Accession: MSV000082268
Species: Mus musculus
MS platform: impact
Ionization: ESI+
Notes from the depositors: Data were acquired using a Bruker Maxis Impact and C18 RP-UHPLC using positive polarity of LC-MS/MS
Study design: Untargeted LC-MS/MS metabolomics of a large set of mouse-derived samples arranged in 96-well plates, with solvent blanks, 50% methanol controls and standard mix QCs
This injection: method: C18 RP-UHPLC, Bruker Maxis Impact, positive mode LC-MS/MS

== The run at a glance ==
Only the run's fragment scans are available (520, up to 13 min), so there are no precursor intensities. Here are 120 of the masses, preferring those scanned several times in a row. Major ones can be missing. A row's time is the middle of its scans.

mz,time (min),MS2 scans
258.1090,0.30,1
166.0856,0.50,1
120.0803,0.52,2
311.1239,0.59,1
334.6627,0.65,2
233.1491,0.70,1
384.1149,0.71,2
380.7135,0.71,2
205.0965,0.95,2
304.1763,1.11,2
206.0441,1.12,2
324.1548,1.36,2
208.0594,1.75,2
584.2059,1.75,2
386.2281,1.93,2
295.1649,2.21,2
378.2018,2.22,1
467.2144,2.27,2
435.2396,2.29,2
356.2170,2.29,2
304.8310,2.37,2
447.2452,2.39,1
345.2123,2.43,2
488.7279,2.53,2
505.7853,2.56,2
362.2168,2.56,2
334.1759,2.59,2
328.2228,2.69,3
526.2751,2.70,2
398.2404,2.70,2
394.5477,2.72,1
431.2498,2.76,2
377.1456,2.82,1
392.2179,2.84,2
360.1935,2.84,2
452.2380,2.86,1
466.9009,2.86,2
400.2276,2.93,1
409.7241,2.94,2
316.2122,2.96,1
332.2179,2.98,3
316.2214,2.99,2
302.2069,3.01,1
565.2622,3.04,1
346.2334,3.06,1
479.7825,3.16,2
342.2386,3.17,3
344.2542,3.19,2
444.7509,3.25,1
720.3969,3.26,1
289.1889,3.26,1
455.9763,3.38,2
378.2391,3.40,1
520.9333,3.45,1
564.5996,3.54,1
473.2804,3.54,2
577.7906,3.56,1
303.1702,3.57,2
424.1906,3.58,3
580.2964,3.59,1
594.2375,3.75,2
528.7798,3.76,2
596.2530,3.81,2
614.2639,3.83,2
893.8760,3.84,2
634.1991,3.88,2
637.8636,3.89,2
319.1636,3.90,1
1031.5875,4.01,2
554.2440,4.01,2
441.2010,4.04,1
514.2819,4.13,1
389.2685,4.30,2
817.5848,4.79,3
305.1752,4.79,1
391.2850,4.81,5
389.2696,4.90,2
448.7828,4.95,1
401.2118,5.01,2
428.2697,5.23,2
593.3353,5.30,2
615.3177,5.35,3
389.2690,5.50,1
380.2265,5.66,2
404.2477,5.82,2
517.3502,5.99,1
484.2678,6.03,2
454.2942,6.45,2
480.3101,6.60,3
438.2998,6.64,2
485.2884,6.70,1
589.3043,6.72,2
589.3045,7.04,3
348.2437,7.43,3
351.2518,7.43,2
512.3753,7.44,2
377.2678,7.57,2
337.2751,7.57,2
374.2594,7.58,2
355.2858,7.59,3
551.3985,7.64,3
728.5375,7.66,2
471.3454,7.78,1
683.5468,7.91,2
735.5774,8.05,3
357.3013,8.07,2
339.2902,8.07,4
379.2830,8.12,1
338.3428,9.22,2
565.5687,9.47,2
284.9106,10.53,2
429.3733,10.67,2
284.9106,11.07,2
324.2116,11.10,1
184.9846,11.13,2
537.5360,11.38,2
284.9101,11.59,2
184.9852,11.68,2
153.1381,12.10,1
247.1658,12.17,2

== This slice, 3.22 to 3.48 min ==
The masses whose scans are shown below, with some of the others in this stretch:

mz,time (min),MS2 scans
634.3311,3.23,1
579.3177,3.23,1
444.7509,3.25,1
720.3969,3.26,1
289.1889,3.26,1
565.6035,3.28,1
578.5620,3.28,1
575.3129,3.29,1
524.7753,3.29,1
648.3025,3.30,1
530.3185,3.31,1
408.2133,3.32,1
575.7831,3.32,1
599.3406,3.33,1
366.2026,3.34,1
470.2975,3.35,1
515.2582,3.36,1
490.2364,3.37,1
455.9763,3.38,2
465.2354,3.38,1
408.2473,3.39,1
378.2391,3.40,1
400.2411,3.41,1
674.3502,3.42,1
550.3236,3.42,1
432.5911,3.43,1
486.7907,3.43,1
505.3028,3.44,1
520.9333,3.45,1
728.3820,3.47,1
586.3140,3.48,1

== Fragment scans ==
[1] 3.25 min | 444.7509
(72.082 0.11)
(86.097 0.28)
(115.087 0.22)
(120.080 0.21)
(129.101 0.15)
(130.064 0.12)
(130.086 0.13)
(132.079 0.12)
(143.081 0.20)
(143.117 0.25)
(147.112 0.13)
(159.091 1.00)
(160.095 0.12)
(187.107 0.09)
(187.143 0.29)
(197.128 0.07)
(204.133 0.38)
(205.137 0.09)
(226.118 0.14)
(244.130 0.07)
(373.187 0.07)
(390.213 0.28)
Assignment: Small ions: 115.087 C5H11N2O+, 86.097 C5H12N+, 72.082 C4H10N+.

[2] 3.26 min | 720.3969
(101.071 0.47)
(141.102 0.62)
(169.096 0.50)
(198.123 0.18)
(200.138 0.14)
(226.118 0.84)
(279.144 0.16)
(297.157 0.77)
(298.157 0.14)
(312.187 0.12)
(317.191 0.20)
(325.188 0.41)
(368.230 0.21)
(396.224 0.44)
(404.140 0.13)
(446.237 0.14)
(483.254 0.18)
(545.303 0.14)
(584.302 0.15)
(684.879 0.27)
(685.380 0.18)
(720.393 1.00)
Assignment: Small ions: 101.071 C4H9N2O+.

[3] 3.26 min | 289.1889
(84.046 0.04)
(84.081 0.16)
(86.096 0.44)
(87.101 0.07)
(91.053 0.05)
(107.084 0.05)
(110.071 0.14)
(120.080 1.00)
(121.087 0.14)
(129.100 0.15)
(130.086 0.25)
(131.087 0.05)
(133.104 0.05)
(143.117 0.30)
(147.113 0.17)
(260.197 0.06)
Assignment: Tentative formulas, best first: C17H25N2O2+ 0.28. Small ions: 86.096 C5H12N+, 84.081 C5H10N+.

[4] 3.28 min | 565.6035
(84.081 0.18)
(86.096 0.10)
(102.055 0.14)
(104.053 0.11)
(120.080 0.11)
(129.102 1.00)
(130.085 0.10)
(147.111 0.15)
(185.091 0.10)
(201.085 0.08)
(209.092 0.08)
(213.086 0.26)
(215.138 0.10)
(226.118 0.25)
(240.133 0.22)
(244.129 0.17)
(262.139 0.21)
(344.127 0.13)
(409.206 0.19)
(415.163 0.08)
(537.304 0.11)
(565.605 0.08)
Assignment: Small ions: 147.111 C6H15N2O2+, 102.055 C4H8NO2+, 86.096 C5H12N+, 84.081 C5H10N+.

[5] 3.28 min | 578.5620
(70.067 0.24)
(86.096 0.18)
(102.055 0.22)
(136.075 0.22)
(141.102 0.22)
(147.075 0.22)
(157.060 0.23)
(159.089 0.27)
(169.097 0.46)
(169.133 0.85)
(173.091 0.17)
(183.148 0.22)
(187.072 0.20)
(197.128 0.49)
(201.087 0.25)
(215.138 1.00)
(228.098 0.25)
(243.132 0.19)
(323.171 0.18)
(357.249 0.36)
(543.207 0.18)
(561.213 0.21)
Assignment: Small ions: 102.055 C4H8NO2+, 86.096 C5H12N+.

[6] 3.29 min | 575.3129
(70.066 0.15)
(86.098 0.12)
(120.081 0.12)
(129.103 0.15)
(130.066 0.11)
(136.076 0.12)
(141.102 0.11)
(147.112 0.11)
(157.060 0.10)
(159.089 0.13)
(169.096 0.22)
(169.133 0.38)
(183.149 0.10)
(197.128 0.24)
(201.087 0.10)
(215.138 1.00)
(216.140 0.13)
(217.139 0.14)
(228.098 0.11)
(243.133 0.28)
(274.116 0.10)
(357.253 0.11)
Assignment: Small ions: 130.066 C9H8N+, 120.081 C8H10N+, 86.098 C5H12N+, 70.066 C4H8N+.

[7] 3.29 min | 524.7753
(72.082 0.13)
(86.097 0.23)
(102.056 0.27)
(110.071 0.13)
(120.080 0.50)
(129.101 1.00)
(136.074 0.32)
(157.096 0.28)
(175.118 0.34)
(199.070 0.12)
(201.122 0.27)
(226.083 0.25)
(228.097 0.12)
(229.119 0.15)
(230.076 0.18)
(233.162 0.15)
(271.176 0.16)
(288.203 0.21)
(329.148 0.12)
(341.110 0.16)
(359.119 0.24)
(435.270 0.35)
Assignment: Small ions: 102.056 C4H8NO2+, 86.097 C5H12N+, 72.082 C4H10N+.

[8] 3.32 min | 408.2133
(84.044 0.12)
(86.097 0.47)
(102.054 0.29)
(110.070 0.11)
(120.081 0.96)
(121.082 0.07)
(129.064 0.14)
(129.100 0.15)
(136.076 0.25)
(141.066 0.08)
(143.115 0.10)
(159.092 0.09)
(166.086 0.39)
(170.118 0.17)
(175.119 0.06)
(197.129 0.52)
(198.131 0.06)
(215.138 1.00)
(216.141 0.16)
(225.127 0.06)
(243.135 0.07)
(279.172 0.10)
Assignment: Tentatively Glu-Ile-Phe, CCC(C)C(NC(=O)C(N)CCC(=O)O)C(=O)NC(Cc1ccccc1)C(=O)O or a related isomer (C20H29N3O6, [M+H]+).
Peaks:
m/z 243.135 C11H19N2O4+
m/z 225.127 C16H17O+
m/z 215.138 C10H19N2O3+
m/z 197.129 C10H17N2O2+
m/z 170.118 C9H16NO2+
m/z 166.086 C9H12NO2+
m/z 159.092 C10H11N2+
m/z 141.066 C6H9N2O2+
m/z 136.076 C8H10NO+
m/z 129.064 C5H9N2O2+
m/z 120.081 C8H10N+
m/z 110.070 C5H8N3+
m/z 102.054 C4H8NO2+
m/z 86.097 C5H12N+
m/z 84.044 C4H6NO+

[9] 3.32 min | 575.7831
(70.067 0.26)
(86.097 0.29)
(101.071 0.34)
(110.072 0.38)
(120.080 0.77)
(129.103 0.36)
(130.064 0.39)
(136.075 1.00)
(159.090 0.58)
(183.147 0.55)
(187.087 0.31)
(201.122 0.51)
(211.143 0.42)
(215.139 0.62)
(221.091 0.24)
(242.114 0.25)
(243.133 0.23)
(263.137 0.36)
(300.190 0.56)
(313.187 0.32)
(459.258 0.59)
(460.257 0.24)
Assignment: Small ions: 101.071 C4H9N2O+, 86.097 C5H12N+.

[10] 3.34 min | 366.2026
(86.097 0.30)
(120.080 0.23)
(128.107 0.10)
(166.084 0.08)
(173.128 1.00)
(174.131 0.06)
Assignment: Tentatively Ser-Leu-Phe, CC(C)CC(NC(=O)C(N)CO)C(=O)NC(Cc1ccccc1)C(=O)O or a related isomer (C18H27N3O5, [M+H]+).
Structure candidates for C18H27N3O5 [M+H]+, most likely first:
0.26 Ser-Leu-Phe, CC(C)CC(NC(=O)C(N)CO)C(=O)NC(Cc1ccccc1)C(=O)O
0.07 Ser-Ile-Phe, CCC(C)C(NC(=O)C(N)CO)C(=O)NC(Cc1ccccc1)C(=O)O
0.67 none of these
Peaks:
m/z 173.128 C8H17N2O2+
m/z 166.084 C9H12NO2+
m/z 128.107 C7H14NO+
m/z 120.080 C8H10N+
m/z 86.097 C5H12N+

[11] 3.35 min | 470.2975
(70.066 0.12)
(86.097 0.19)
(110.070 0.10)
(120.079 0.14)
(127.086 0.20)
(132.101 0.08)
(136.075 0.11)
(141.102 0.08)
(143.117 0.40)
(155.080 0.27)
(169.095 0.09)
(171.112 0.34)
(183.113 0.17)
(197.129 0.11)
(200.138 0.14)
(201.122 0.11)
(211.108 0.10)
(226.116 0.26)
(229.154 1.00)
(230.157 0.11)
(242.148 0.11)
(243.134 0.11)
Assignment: Ion C22H40N5O6+, likely [M+H]+ of C22H39N5O6; structure open.
Peaks:
m/z 243.134 C11H19N2O4+
m/z 242.148 C11H20N3O3+
m/z 229.154 C11H21N2O3+
m/z 211.108 C10H15N2O3+
m/z 201.122 C9H17N2O3+
m/z 200.138 C9H18N3O2+
m/z 197.129 C10H17N2O2+
m/z 183.113 C9H15N2O2+
m/z 171.112 C8H15N2O2+
m/z 155.080 C7H11N2O2+
m/z 143.117 C7H15N2O+
m/z 141.102 C7H13N2O+
m/z 136.075 C8H10NO+
m/z 127.086 C6H11N2O+
m/z 120.079 C8H10N+
m/z 110.070 C5H8N3+
m/z 86.097 C5H12N+
m/z 70.066 C4H8N+

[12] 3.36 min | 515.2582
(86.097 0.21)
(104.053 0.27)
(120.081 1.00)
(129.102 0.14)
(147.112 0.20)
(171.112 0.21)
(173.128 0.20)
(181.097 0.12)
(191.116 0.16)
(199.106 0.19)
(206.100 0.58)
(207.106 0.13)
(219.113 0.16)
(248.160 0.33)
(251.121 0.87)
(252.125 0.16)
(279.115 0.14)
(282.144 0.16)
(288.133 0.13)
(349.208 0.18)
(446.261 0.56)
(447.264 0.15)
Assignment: Small ions: 147.112 C6H15N2O2+, 120.081 C8H10N+, 86.097 C5H12N+.

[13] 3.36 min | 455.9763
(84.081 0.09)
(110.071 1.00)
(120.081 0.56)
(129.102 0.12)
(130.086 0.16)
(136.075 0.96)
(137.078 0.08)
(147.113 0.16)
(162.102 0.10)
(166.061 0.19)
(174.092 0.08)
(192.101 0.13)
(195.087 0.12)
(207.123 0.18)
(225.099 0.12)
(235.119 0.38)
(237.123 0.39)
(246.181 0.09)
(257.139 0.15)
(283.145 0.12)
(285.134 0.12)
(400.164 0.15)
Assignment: Small ions: 84.081 C5H10N+.

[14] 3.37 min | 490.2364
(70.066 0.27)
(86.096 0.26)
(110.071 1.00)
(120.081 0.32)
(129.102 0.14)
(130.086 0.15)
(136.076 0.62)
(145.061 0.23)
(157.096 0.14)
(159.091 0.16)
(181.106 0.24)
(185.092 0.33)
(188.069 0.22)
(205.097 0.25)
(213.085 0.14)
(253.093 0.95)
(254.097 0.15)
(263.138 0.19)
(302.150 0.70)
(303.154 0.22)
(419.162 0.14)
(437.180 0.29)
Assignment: Small ions: 120.081 C8H10N+, 86.096 C5H12N+, 70.066 C4H8N+.

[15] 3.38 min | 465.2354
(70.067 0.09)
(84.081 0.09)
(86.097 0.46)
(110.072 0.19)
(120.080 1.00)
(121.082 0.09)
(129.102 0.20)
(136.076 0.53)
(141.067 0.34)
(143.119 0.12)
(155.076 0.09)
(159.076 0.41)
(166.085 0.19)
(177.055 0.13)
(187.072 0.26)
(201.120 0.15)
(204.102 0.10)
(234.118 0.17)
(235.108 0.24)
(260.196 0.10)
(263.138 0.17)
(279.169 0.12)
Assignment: Ion C22H33N4O7+, likely [M+H]+ of C22H32N4O7; structure open.
Peaks:
m/z 279.169 C15H23N2O3+
m/z 263.138 C14H19N2O3+
m/z 260.196 C12H26N3O3+
m/z 235.108 C12H15N2O3+
m/z 204.102 C12H14NO2+
m/z 187.072 C7H11N2O4+
m/z 177.055 C10H9O3+
m/z 159.076 C6H11N2O3+
m/z 143.119 C7H15N2O+
m/z 141.067 C6H9N2O2+
m/z 136.076 C8H10NO+
m/z 129.102 C6H13N2O+
m/z 120.080 C8H10N+
m/z 110.072 C5H8N3+
m/z 86.097 C5H12N+
m/z 84.081 C5H10N+

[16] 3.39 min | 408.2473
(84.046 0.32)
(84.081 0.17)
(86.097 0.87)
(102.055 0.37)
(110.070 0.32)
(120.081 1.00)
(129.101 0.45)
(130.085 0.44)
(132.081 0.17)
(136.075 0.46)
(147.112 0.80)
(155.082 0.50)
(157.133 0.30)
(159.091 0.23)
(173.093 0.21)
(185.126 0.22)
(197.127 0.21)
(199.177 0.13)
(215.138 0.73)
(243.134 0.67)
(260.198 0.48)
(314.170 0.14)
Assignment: Ion C21H34N3O5+, likely [M+H]+ of C21H33N3O5; structure open. A better scan would help confirm this.
Peaks:
m/z 314.170 C14H24N3O5+
m/z 260.198 C12H26N3O3+
m/z 243.134 C11H19N2O4+
m/z 215.138 C10H19N2O3+
m/z 197.127 C10H17N2O2+
m/z 173.093 C7H13N2O3+
m/z 159.091 C10H11N2+
m/z 157.133 C8H17N2O+
m/z 155.082 C7H11N2O2+
m/z 147.112 C6H15N2O2+
m/z 136.075 C8H10NO+
m/z 132.081 C9H10N+
m/z 130.085 C6H12NO2+
m/z 129.101 C6H13N2O+
m/z 120.081 C8H10N+
m/z 110.070 C5H8N3+
m/z 102.055 C4H8NO2+
m/z 86.097 C5H12N+
m/z 84.081 C5H10N+
m/z 84.046 C4H6NO+

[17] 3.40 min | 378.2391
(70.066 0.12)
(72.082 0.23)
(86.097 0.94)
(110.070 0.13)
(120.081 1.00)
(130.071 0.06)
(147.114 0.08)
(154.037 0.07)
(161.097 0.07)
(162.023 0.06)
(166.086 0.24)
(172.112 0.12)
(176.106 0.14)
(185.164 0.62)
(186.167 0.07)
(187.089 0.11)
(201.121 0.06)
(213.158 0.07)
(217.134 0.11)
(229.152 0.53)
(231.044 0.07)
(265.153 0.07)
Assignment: Ion C20H32N3O4+, likely [M+H]+ of C20H31N3O4; structure open. Likely class: Polypeptides.
Structure candidates for C20H31N3O4 [M+H]+, most likely first:
0.19 Val-Leu-Phe, CC(C)CC(NC(=O)C(N)C(C)C)C(=O)NC(Cc1ccccc1)C(=O)O
0.08 Val-Ile-Phe, CCC(C)C(NC(=O)C(N)C(C)C)C(=O)NC(Cc1ccccc1)C(=O)O
0.73 none of these
Peaks:
m/z 265.153 C14H21N2O3+
m/z 229.152 C11H21N2O3+
m/z 217.134 C13H17N2O+
m/z 213.158 C11H21N2O2+
m/z 185.164 C10H21N2O+
m/z 176.106 C11H14NO+
m/z 172.112 C12H14N+
m/z 166.086 C9H12NO2+
m/z 161.097 C11H13O+
m/z 120.081 C8H10N+
m/z 110.070 C5H8N3+
m/z 86.097 C5H12N+
m/z 72.082 C4H10N+
m/z 70.066 C4H8N+

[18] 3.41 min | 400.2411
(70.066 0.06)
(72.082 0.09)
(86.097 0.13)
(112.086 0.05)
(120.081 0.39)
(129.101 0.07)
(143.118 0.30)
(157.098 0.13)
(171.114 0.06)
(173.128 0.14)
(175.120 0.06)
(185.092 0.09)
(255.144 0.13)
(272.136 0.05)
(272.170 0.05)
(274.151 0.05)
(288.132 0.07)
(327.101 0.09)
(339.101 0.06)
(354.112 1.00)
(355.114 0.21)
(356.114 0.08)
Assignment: Small ions: 120.081 C8H10N+, 86.097 C5H12N+, 72.082 C4H10N+, 70.066 C4H8N+.

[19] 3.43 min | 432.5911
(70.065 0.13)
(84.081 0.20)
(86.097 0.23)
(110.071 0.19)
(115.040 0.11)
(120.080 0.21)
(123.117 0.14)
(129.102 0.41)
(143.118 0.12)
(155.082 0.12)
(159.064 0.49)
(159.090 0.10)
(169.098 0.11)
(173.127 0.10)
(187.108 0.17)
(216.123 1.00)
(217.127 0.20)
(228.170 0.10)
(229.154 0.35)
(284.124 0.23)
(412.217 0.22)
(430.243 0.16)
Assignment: Small ions: 123.117 C9H15+, 86.097 C5H12N+, 84.081 C5H10N+, 70.065 C4H8N+.

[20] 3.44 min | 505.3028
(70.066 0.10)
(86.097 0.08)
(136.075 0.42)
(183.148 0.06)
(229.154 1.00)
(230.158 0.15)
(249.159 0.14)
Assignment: Tentatively CCC(C)C(NC(=O)C1CCCN1C(=O)C(NC(=O)C(N)Cc1ccc(O)cc1)C(C)CC)C(=O)O or a related isomer (C26H40N4O6, [M+H]+).
Peaks:
m/z 249.159 C14H21N2O2+
m/z 229.154 C11H21N2O3+
m/z 183.148 C10H19N2O+
m/z 136.075 C8H10NO+
m/z 86.097 C5H12N+
m/z 70.066 C4H8N+

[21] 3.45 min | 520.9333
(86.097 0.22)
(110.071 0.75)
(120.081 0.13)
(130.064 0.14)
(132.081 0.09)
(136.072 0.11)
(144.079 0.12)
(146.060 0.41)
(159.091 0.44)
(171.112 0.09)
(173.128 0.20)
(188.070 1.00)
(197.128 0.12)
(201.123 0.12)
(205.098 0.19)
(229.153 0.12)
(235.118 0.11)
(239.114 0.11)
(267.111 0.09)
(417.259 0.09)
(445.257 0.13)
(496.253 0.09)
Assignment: Small ions: 132.081 C9H10N+, 120.081 C8H10N+, 86.097 C5H12N+.

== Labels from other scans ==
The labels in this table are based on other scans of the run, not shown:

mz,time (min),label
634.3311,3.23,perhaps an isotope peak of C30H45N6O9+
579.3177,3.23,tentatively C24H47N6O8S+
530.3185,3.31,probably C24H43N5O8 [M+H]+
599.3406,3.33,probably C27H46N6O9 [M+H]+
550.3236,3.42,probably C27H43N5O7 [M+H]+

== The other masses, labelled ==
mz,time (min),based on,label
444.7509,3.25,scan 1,unknown
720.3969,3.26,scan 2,unknown
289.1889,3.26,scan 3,unknown
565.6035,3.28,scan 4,unknown
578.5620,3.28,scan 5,unknown
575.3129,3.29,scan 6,unknown
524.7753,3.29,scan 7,unknown
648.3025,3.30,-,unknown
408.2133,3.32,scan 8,"tentatively Glu-Ile-Phe or an isomer, C20H29N3O6 [M+H]+"
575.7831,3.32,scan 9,unknown
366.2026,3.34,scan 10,"tentatively Ser-Leu-Phe or an isomer, C18H27N3O5 [M+H]+"
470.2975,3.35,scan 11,probably C22H39N5O6 [M+H]+
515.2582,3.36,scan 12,unknown
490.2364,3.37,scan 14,unknown
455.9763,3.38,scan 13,unknown
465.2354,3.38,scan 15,probably C22H32N4O7 [M+H]+
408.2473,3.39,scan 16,probably C21H33N3O5 [M+H]+
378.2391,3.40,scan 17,probably C20H31N3O4 [M+H]+
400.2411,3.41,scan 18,unknown
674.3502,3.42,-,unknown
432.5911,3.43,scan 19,unknown
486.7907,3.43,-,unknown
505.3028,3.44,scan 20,"tentatively CCC(C)C(NC(=O)C1CCCN1C(=O)C(NC(=O)C(N)Cc1ccc(O)cc1)C(C)CC)C(=O)O or an isomer, C26H40N4O6 [M+H]+"
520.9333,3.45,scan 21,unknown
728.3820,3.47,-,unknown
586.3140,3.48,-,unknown